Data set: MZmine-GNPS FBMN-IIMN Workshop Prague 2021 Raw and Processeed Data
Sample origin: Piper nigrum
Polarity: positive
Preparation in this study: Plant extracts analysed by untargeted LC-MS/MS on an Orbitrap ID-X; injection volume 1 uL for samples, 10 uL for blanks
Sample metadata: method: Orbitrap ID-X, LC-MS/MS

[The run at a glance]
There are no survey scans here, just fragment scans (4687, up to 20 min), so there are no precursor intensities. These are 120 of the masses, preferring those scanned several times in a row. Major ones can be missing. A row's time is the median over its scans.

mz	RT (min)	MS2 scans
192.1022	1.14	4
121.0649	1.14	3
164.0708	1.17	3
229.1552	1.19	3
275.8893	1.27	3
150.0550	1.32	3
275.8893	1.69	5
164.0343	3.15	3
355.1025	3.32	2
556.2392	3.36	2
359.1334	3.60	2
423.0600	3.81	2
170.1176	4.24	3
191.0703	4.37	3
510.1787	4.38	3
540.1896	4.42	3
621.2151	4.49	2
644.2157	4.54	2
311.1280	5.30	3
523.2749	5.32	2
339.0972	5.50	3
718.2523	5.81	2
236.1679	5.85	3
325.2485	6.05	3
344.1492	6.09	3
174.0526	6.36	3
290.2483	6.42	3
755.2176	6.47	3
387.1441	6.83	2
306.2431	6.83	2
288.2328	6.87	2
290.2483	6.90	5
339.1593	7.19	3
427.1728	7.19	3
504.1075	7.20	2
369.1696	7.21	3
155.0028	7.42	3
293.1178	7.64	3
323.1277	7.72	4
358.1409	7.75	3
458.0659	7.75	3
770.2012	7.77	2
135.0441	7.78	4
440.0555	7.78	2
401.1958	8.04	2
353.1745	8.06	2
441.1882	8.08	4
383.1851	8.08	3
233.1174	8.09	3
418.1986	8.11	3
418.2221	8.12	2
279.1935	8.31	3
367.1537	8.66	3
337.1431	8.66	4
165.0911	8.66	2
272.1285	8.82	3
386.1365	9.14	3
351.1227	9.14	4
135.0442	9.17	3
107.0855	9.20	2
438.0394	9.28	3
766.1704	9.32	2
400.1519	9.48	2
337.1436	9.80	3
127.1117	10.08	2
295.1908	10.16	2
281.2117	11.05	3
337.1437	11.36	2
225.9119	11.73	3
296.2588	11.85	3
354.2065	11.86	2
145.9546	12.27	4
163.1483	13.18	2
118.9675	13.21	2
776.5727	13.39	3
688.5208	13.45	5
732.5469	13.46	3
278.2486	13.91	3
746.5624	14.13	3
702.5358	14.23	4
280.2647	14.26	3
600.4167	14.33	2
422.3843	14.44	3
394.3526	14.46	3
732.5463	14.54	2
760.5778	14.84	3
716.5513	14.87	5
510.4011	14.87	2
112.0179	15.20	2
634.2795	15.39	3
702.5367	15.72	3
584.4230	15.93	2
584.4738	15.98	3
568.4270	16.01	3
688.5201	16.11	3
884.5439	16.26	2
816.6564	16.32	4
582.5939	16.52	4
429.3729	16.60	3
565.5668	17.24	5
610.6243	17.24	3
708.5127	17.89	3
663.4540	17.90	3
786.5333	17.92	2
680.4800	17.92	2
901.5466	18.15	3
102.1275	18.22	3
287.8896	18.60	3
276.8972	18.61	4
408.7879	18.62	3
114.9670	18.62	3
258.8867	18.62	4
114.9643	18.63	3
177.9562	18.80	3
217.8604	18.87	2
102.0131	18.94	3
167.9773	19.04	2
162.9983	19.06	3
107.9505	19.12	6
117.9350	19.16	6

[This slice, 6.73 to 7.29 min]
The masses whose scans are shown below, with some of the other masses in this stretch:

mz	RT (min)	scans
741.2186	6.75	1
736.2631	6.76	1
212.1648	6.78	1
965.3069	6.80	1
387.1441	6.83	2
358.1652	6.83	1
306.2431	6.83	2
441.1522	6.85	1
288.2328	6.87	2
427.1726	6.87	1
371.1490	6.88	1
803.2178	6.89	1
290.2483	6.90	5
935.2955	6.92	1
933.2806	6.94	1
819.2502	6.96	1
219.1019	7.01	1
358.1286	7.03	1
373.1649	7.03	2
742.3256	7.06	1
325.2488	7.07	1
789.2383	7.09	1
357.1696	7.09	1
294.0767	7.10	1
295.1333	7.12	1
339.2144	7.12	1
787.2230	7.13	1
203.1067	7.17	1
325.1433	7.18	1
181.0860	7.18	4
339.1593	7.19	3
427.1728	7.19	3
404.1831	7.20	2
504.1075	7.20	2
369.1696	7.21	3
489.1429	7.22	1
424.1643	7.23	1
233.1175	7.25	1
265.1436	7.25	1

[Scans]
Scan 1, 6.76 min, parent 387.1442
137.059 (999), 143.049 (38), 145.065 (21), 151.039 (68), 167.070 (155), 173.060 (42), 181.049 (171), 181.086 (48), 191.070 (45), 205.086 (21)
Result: The ion is C21H23O7+.
Peak assignments:
m/z 191.070 C11H11O3+
m/z 181.049 C9H9O4+
m/z 173.060 C11H9O2+
m/z 167.070 C9H11O3+
m/z 151.039 C8H7O3+
m/z 137.059 C8H9O2+

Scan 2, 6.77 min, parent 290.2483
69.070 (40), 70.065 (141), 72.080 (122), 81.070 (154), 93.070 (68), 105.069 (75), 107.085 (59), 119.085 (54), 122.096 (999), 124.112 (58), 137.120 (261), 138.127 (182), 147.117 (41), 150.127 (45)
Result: Ion formula probably C19H32NO+.
Peak assignments:
m/z 150.127 C10H16N+
m/z 147.117 C11H15+
m/z 138.127 C9H16N+
m/z 124.112 C8H14N+
m/z 122.096 C8H12N+
m/z 119.085 C9H11+
m/z 107.085 C8H11+
m/z 105.069 C8H9+
m/z 93.070 C7H9+
m/z 81.070 C6H9+
m/z 72.080 C4H10N+
m/z 70.065 C4H8N+

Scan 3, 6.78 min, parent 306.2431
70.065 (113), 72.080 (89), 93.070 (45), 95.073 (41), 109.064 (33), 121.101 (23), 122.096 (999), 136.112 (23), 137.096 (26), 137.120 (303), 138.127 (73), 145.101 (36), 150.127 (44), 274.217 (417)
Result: The ion is C19H32NO2+.
Peak assignments:
m/z 274.217 C18H28NO+ (loss of CH4O)
m/z 150.127 C10H16N+
m/z 138.127 C9H16N+
m/z 122.096 C8H12N+
m/z 93.070 C7H9+
m/z 72.080 C4H10N+
m/z 70.065 C4H8N+

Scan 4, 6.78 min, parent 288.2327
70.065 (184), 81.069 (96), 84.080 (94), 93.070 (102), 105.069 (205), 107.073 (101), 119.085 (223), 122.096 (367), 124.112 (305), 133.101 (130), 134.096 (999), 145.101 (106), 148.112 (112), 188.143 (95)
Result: The ion is C19H30NO+. Another ion of the same compound would help confirm this.
Peak assignments:
m/z 188.143 C13H18N+
m/z 148.112 C10H14N+
m/z 145.101 C11H13+
m/z 134.096 C9H12N+
m/z 133.101 C10H13+
m/z 124.112 C8H14N+
m/z 122.096 C8H12N+
m/z 119.085 C9H11+
m/z 107.073 C7H9N+•
m/z 105.069 C8H9+
m/z 93.070 C7H9+
m/z 84.080 C5H10N+
m/z 81.069 C6H9+
m/z 70.065 C4H8N+

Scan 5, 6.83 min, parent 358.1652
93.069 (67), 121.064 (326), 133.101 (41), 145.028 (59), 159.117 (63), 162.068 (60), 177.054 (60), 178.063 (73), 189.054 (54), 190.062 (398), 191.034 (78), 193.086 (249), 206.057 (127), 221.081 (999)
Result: The ion is C20H24NO5+. Class: Cinnamic acids and derivatives.
Peak assignments:
m/z 221.081 C12H13O4+
m/z 206.057 C11H10O4+•
m/z 193.086 C11H13O3+
m/z 190.062 C11H10O3+•
m/z 189.054 C11H9O3+
m/z 177.054 C10H9O3+
m/z 159.117 C12H15+
m/z 145.028 C9H5O2+
m/z 133.101 C10H13+
m/z 121.064 C8H9O+
m/z 93.069 C7H9+

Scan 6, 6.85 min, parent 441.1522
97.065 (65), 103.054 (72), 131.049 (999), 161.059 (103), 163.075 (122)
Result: Ion C22H26NaO8+, likely [M+Na]+ of C22H26O8; structure open.
Peak assignments:
m/z 163.075 C10H11O2+
m/z 161.059 C10H9O2+
m/z 131.049 C9H7O+
m/z 103.054 C8H7+
m/z 97.065 C6H9O+

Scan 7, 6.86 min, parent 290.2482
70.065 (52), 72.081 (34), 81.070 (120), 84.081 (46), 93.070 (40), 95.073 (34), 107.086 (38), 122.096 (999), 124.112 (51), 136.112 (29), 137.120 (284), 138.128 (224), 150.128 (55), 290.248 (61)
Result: Ion formula probably C19H32NO+.
Peak assignments:
m/z 290.248 C19H32NO+ (precursor)
m/z 150.128 C10H16N+
m/z 138.128 C9H16N+
m/z 124.112 C8H14N+
m/z 122.096 C8H12N+
m/z 93.070 C7H9+
m/z 84.081 C5H10N+
m/z 81.070 C6H9+
m/z 70.065 C4H8N+

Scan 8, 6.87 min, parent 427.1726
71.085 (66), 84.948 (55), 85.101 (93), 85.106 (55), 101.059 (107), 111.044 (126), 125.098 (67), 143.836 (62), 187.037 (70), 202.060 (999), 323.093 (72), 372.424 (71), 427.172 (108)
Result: Ion C22H28NaO7+, likely [M+Na]+ of C22H28O7; structure open.
Peak assignments:
m/z 427.172 C22H28NaO7+ (precursor)
m/z 202.060 C10H11NaO3+•
m/z 187.037 C9H8NaO3+
m/z 111.044 C6H7O2+
m/z 101.059 C5H9O2+
m/z 85.101 C6H13+
m/z 71.085 C5H11+

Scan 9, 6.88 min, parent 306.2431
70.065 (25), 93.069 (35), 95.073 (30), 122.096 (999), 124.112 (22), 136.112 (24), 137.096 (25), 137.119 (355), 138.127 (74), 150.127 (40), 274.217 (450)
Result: The ion is C19H32NO2+.
Peak assignments:
m/z 274.217 C18H28NO+ (loss of CH4O)
m/z 138.127 C9H16N+
m/z 122.096 C8H12N+

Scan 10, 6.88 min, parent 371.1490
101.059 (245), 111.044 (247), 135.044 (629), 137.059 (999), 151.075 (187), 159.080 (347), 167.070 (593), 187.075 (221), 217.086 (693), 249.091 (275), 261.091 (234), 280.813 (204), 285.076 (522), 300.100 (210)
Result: [M+H-H2O]+ of C21H24O7; probably Medioresil, COc1cc(C2OCC3C(c4cc(OC)c(O)c(OC)c4)OCC23)ccc1O or a near isomer.
Peak assignments:
m/z 249.091 C17H13O2+
m/z 217.086 C13H13O3+
m/z 187.075 C12H11O2+
m/z 167.070 C9H11O3+
m/z 159.080 C11H11O+
m/z 151.075 C9H11O2+
m/z 137.059 C8H9O2+
m/z 135.044 C8H7O2+
m/z 111.044 C6H7O2+
m/z 101.059 C5H9O2+
Candidates for C21H24O7 [M+H-H2O]+, with the chance of each:
Medioresil, COc1cc(C2OCC3C(c4cc(OC)c(O)c(OC)c4)OCC23)ccc1O (0.40)
something else (0.60)

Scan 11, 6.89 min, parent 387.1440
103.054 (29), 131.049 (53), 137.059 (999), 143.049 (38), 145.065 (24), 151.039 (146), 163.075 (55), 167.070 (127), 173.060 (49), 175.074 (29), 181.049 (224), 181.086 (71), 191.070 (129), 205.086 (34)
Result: The ion is C21H23O7+.
Peak assignments:
m/z 191.070 C11H11O3+
m/z 181.086 C10H13O3+
m/z 181.049 C9H9O4+
m/z 173.060 C11H9O2+
m/z 167.070 C9H11O3+
m/z 163.075 C10H11O2+
m/z 151.039 C8H7O3+
m/z 137.059 C8H9O2+
m/z 131.049 C9H7O+

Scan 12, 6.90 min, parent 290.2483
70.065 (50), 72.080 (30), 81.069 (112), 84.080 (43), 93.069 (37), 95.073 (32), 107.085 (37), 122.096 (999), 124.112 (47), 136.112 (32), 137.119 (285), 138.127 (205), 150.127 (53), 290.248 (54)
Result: Ion formula probably C19H32NO+.
Peak assignments:
m/z 290.248 C19H32NO+ (precursor)
m/z 150.127 C10H16N+
m/z 138.127 C9H16N+
m/z 124.112 C8H14N+
m/z 122.096 C8H12N+
m/z 84.080 C5H10N+
m/z 81.069 C6H9+
m/z 70.065 C4H8N+

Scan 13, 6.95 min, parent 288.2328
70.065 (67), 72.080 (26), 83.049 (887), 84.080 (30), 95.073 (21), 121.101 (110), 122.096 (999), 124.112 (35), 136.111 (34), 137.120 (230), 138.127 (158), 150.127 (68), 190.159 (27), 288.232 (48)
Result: Ion formula probably C19H30NO+.
Peak assignments:
m/z 288.232 C19H30NO+ (precursor)
m/z 150.127 C10H16N+
m/z 138.127 C9H16N+
m/z 122.096 C8H12N+
m/z 121.101 C9H13+
m/z 83.049 C5H7O+
m/z 70.065 C4H8N+

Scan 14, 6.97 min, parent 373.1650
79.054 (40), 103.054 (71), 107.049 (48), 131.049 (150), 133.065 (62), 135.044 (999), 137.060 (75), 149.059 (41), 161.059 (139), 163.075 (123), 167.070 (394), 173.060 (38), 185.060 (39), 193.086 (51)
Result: The ion is C21H25O6+.
Peak assignments:
m/z 193.086 C11H13O3+
m/z 167.070 C9H11O3+
m/z 163.075 C10H11O2+
m/z 161.059 C10H9O2+
m/z 149.059 C9H9O2+
m/z 137.060 C8H9O2+
m/z 135.044 C8H7O2+
m/z 133.065 C9H9O+
m/z 131.049 C9H7O+
m/z 107.049 C7H7O+
m/z 103.054 C8H7+
m/z 79.054 C6H7+

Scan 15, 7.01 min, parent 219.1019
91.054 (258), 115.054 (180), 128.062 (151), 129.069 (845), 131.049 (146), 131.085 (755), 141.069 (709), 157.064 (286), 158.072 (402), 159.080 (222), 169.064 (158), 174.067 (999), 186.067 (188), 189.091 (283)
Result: The ion is C13H15O3+.
Peak assignments:
m/z 189.091 C12H13O2+ (loss of CH2O)
m/z 186.067 C12H10O2+•
m/z 174.067 C11H10O2+•
m/z 169.064 C12H9O+
m/z 159.080 C11H11O+ (loss of C2H4O2)
m/z 158.072 C11H10O+•
m/z 157.064 C11H9O+ (loss of C2H6O2)
m/z 141.069 C11H9+ (loss of C2H6O3)
m/z 131.085 C10H11+ (loss of C3H4O3)
m/z 131.049 C9H7O+ (loss of C4H8O2)
m/z 129.069 C10H9+ (loss of C3H6O3)
m/z 128.062 C10H8+•
m/z 115.054 C9H7+
m/z 91.054 C7H7+

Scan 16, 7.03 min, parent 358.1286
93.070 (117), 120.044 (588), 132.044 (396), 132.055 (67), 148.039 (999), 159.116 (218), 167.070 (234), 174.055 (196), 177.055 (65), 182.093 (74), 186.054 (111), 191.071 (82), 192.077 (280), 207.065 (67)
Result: Ion C19H20NO6+, likely [M+H]+ of C19H19NO6; structure open.
Peak assignments:
m/z 207.065 C11H11O4+
m/z 192.077 C11H12O3+•
m/z 191.071 C11H11O3+
m/z 186.054 C11H8NO2+
m/z 177.055 C10H9O3+
m/z 174.055 C10H8NO2+
m/z 167.070 C9H11O3+
m/z 159.116 C12H15+
m/z 148.039 C8H6NO2+
m/z 132.044 C8H6NO+
m/z 120.044 C7H6NO+
m/z 93.070 C7H9+

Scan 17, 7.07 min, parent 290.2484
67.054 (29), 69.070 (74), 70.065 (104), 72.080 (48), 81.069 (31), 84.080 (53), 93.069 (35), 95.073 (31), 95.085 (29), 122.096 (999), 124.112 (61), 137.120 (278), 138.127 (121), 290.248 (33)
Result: Ion formula probably C19H32NO+.
Peak assignments:
m/z 290.248 C19H32NO+ (precursor)
m/z 138.127 C9H16N+
m/z 124.112 C8H14N+
m/z 122.096 C8H12N+
m/z 84.080 C5H10N+
m/z 72.080 C4H10N+
m/z 70.065 C4H8N+
m/z 69.070 C5H9+

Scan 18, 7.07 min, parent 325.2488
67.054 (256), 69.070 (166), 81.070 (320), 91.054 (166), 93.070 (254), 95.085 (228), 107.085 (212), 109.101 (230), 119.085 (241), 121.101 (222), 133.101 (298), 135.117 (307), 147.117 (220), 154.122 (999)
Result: Ion formula probably C18H33N2O3+. This spectrum alone may not be enough to confirm it.
Peak assignments:
m/z 154.122 C9H16NO+
m/z 147.117 C11H15+
m/z 135.117 C10H15+
m/z 133.101 C10H13+
m/z 121.101 C9H13+
m/z 119.085 C9H11+
m/z 109.101 C8H13+
m/z 107.085 C8H11+
m/z 95.085 C7H11+
m/z 93.070 C7H9+
m/z 91.054 C7H7+
m/z 81.070 C6H9+
m/z 69.070 C5H9+
m/z 67.054 C5H7+

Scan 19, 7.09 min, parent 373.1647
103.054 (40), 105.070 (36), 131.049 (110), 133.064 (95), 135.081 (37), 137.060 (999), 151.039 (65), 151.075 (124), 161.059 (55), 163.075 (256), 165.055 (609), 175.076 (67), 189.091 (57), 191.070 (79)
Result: The ion is C21H25O6+.
Peak assignments:
m/z 191.070 C11H11O3+
m/z 189.091 C12H13O2+
m/z 175.076 C11H11O2+
m/z 165.055 C9H9O3+
m/z 163.075 C10H11O2+
m/z 161.059 C10H9O2+
m/z 151.075 C9H11O2+
m/z 151.039 C8H7O3+
m/z 137.060 C8H9O2+
m/z 133.064 C9H9O+
m/z 131.049 C9H7O+
m/z 103.054 C8H7+
Candidates for C21H24O6 [M+H]+, with the chance of each:
COc1cc(CC2COCC2Cc2cc(OC)c3c(c2)OCO3)ccc1O (in silico) (0.07)
COc1cc(O)cc(CC2COCC2C(=O)c2ccc(OC)c(OC)c2)c1 (0.04)
something else (0.89)

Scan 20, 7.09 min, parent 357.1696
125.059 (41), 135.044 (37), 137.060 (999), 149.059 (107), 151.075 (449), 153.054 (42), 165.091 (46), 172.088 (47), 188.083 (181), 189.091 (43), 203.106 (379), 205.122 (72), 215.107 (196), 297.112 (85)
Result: The ion is C21H25O5+.
Peak assignments:
m/z 297.112 C18H17O4+ (loss of C3H8O)
m/z 215.107 C14H15O2+
m/z 205.122 C13H17O2+
m/z 203.106 C13H15O2+
m/z 189.091 C12H13O2+
m/z 188.083 C12H12O2+•
m/z 165.091 C10H13O2+
m/z 153.054 C8H9O3+
m/z 151.075 C9H11O2+
m/z 149.059 C9H9O2+
m/z 137.060 C8H9O2+
m/z 125.059 C7H9O2+

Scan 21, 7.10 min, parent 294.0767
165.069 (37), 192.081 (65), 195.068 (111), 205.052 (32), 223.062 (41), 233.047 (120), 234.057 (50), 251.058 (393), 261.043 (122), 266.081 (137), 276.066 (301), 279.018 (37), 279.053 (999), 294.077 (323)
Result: Ion C17H12NO4+, likely [M+H]+ of C17H11NO4; structure open.
Peak assignments:
m/z 294.077 C17H12NO4+ (precursor)
m/z 279.053 C16H9NO4+•
m/z 276.066 C17H10NO3+ (loss of H2O)
m/z 266.081 C16H12NO3+ (loss of CO)
m/z 251.058 C15H9NO3+•
m/z 195.068 C13H9NO+•
m/z 192.081 C14H10N+

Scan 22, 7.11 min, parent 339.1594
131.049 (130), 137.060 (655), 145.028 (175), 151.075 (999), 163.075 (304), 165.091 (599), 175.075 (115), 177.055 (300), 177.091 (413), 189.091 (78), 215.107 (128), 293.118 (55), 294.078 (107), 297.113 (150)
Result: The ion is C21H23O4+.
Peak assignments:
m/z 189.091 C12H13O2+
m/z 177.091 C11H13O2+
m/z 177.055 C10H9O3+
m/z 175.075 C11H11O2+
m/z 165.091 C10H13O2+
m/z 163.075 C10H11O2+
m/z 151.075 C9H11O2+
m/z 145.028 C9H5O2+
m/z 137.060 C8H9O2+
m/z 131.049 C9H7O+

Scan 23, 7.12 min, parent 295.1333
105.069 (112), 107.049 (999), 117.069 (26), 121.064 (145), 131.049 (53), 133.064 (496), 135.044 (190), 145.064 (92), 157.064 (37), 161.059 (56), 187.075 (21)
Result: The ion is C19H19O3+.
Peak assignments:
m/z 161.059 C10H9O2+
m/z 145.064 C10H9O+
m/z 135.044 C8H7O2+
m/z 133.064 C9H9O+
m/z 131.049 C9H7O+
m/z 121.064 C8H9O+
m/z 107.049 C7H7O+
m/z 105.069 C8H9+

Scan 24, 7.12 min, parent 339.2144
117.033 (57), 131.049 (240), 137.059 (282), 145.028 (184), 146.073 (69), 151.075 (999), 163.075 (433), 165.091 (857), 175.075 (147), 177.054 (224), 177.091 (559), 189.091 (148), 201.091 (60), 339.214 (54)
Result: No confident formula. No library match.

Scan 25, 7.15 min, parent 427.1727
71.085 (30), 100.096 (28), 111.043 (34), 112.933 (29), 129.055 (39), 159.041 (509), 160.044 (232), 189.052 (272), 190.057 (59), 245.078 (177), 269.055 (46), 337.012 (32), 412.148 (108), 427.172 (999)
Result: Ion C22H28NaO7+, likely [M+Na]+ of C22H28O7; structure open.
Peak assignments:
m/z 427.172 C22H28NaO7+ (precursor)
m/z 412.148 C21H25NaO7+•
m/z 245.078 C12H14NaO4+
m/z 189.052 C9H10NaO3+
m/z 159.041 C8H8NaO2+
m/z 129.055 C6H9O3+
m/z 111.043 C6H7O2+
m/z 71.085 C5H11+
Candidates for C22H28O7 [M+Na]+, with the chance of each:
dihydroclusin, COc1cc(CC(CO)C(CO)Cc2ccc3c(c2)OCO3)cc(OC)c1OC (0.44)
something else (0.56)

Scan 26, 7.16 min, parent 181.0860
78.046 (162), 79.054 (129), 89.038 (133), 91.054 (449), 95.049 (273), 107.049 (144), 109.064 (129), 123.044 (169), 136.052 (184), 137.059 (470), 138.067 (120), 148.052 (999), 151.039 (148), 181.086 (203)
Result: The ion is C10H13O3+.
Peak assignments:
m/z 181.086 C10H13O3+ (precursor)
m/z 151.039 C8H7O3+ (loss of C2H6)
m/z 148.052 C9H8O2+•
m/z 138.067 C8H10O2+•
m/z 137.059 C8H9O2+ (loss of C2H4O)
m/z 136.052 C8H8O2+•
m/z 123.044 C7H7O2+ (loss of C3H6O)
m/z 109.064 C7H9O+ (loss of C3H4O2)
m/z 107.049 C7H7O+ (loss of C3H6O2)
m/z 95.049 C6H7O+ (loss of C4H6O2)
m/z 91.054 C7H7+ (loss of C3H6O3)
m/z 89.038 C7H5+ (loss of C3H8O3)
m/z 79.054 C6H7+
m/z 78.046 C6H6+•

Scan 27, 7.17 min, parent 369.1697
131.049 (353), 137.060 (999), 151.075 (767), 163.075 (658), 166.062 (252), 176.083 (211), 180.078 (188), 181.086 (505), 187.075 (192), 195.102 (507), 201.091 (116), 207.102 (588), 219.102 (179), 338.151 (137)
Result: The ion is C22H25O5+.
Peak assignments:
m/z 338.151 C21H22O4+•
m/z 219.102 C13H15O3+
m/z 207.102 C12H15O3+
m/z 201.091 C13H13O2+
m/z 195.102 C11H15O3+
m/z 187.075 C12H11O2+
m/z 181.086 C10H13O3+
m/z 180.078 C10H12O3+•
m/z 176.083 C11H12O2+•
m/z 166.062 C9H10O3+•
m/z 163.075 C10H11O2+
m/z 151.075 C9H11O2+
m/z 137.060 C8H9O2+
m/z 131.049 C9H7O+

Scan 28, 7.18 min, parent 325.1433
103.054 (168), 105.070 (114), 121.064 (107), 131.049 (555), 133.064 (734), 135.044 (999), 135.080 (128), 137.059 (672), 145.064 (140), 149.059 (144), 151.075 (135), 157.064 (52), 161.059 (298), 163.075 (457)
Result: The ion is C20H21O4+.
Peak assignments:
m/z 163.075 C10H11O2+
m/z 161.059 C10H9O2+
m/z 157.064 C11H9O+
m/z 151.075 C9H11O2+
m/z 149.059 C9H9O2+
m/z 145.064 C10H9O+
m/z 137.059 C8H9O2+
m/z 135.080 C9H11O+
m/z 135.044 C8H7O2+
m/z 133.064 C9H9O+
m/z 131.049 C9H7O+
m/z 121.064 C8H9O+
m/z 105.070 C8H9+
m/z 103.054 C8H7+

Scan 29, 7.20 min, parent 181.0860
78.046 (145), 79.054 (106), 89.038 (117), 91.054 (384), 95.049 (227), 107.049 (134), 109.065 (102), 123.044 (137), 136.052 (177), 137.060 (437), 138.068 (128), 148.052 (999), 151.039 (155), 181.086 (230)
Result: The ion is C10H13O3+.
Peak assignments:
m/z 181.086 C10H13O3+ (precursor)
m/z 151.039 C8H7O3+ (loss of C2H6)
m/z 148.052 C9H8O2+•
m/z 138.068 C8H10O2+•
m/z 137.060 C8H9O2+ (loss of C2H4O)
m/z 136.052 C8H8O2+•
m/z 123.044 C7H7O2+ (loss of C3H6O)
m/z 109.065 C7H9O+ (loss of C3H4O2)
m/z 107.049 C7H7O+ (loss of C3H6O2)
m/z 95.049 C6H7O+ (loss of C4H6O2)
m/z 91.054 C7H7+ (loss of C3H6O3)
m/z 89.038 C7H5+ (loss of C3H8O3)
m/z 79.054 C6H7+
m/z 78.046 C6H6+•

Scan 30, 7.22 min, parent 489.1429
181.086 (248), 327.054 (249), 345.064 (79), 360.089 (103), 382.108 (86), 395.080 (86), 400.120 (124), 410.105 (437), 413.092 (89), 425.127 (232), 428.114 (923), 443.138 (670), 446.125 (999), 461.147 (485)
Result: Mass differences fit CO to 461.147. Tentative formulas, best first: C30H21N2O5+, score 0.12. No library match.

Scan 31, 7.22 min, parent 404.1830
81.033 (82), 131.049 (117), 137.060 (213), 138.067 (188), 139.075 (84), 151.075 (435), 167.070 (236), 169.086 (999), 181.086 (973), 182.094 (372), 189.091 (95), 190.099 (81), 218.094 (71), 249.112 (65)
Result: Tentative formulas, best first: C18H31NO7P+, score 0.69. Assuming C18H31NO7P+: fragments: 249.112 C14H17O4+, 218.094 C9H17NO3P+, 189.091 C12H13O2+, 182.094 C6H17NO3P+, 181.086 C10H13O3+, 169.086 C9H13O3+, 167.070 C9H11O3+, 151.075 C9H11O2+, 139.075 C8H11O2+, 137.060 C8H9O2+, 131.049 C9H7O+, 81.033 C5H5O+. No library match.

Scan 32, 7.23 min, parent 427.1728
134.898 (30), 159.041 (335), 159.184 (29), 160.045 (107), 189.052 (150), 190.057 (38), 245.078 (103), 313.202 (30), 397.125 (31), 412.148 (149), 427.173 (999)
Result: Ion C22H28NaO7+, likely [M+Na]+ of C22H28O7; structure open.
Peak assignments:
m/z 427.173 C22H28NaO7+ (precursor)
m/z 412.148 C21H25NaO7+•
m/z 397.125 C20H22NaO7+ (loss of C2H6)
m/z 245.078 C12H14NaO4+
m/z 189.052 C9H10NaO3+
m/z 159.041 C8H8NaO2+
Candidates for C22H28O7 [M+Na]+, with the chance of each:
dihydroclusin, COc1cc(CC(CO)C(CO)Cc2ccc3c(c2)OCO3)cc(OC)c1OC (0.44)
something else (0.56)

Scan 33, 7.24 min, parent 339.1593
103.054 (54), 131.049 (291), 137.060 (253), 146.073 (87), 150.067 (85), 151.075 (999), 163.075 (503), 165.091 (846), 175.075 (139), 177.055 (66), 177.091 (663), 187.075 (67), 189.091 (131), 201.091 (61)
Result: The ion is C21H23O4+.
Peak assignments:
m/z 201.091 C13H13O2+
m/z 189.091 C12H13O2+
m/z 187.075 C12H11O2+
m/z 177.091 C11H13O2+
m/z 177.055 C10H9O3+
m/z 175.075 C11H11O2+
m/z 165.091 C10H13O2+
m/z 163.075 C10H11O2+
m/z 151.075 C9H11O2+
m/z 137.060 C8H9O2+
m/z 131.049 C9H7O+
m/z 103.054 C8H7+

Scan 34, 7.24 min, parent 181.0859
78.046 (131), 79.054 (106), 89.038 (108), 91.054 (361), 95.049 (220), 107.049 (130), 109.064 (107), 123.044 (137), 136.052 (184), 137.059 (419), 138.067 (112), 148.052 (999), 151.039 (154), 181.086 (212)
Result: The ion is C10H13O3+.
Peak assignments:
m/z 181.086 C10H13O3+ (precursor)
m/z 151.039 C8H7O3+ (loss of C2H6)
m/z 148.052 C9H8O2+•
m/z 138.067 C8H10O2+•
m/z 137.059 C8H9O2+ (loss of C2H4O)
m/z 136.052 C8H8O2+•
m/z 123.044 C7H7O2+ (loss of C3H6O)
m/z 109.064 C7H9O+ (loss of C3H4O2)
m/z 107.049 C7H7O+ (loss of C3H6O2)
m/z 95.049 C6H7O+ (loss of C4H6O2)
m/z 91.054 C7H7+ (loss of C3H6O3)
m/z 89.038 C7H5+ (loss of C3H8O3)
m/z 79.054 C6H7+
m/z 78.046 C6H6+•

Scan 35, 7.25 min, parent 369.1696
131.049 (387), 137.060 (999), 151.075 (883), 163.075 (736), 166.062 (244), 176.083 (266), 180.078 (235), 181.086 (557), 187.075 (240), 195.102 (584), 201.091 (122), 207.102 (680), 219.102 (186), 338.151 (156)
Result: The ion is C22H25O5+.
Peak assignments:
m/z 338.151 C21H22O4+•
m/z 219.102 C13H15O3+
m/z 207.102 C12H15O3+
m/z 201.091 C13H13O2+
m/z 195.102 C11H15O3+
m/z 187.075 C12H11O2+
m/z 181.086 C10H13O3+
m/z 180.078 C10H12O3+•
m/z 176.083 C11H12O2+•
m/z 166.062 C9H10O3+•
m/z 163.075 C10H11O2+
m/z 151.075 C9H11O2+
m/z 137.060 C8H9O2+
m/z 131.049 C9H7O+

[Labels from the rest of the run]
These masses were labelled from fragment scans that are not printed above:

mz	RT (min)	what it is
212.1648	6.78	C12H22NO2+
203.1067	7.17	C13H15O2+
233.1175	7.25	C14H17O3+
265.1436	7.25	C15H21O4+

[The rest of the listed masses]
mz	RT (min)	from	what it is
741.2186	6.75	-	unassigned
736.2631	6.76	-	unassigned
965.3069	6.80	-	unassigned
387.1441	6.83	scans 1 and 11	C21H23O7+
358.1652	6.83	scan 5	C20H24NO5+
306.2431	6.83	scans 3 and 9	C19H32NO2+
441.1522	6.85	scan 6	probably C22H26O8 [M+Na]+
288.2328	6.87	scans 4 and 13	probably C19H30NO+
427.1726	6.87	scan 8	probably C22H28O7 [M+Na]+
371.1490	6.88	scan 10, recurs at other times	likely Medioresil or an isomer, C21H24O7 [M+H-H2O]+ (perhaps background, or a peak's tail)
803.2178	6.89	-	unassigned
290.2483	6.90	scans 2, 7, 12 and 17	tentatively C19H32NO+
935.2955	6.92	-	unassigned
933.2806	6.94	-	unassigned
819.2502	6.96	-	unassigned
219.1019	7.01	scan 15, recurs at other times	C13H15O3+ (perhaps background, or a peak's tail)
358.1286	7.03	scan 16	probably C19H19NO6 [M+H]+
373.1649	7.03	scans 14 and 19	C21H25O6+
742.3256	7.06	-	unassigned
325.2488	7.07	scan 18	tentatively C18H33N2O3+
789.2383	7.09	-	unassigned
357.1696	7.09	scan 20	C21H25O5+
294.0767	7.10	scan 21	probably C17H11NO4 [M+H]+
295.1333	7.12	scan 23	C19H19O3+
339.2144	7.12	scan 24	unassigned
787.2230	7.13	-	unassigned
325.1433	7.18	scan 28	C20H21O4+
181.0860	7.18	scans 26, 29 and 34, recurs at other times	C10H13O3+ (perhaps background, or a peak's tail)
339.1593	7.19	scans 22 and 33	C21H23O4+
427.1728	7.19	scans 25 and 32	probably C22H28O7 [M+Na]+
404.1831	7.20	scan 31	unassigned
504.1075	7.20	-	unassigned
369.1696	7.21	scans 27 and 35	C22H25O5+
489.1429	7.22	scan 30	unassigned
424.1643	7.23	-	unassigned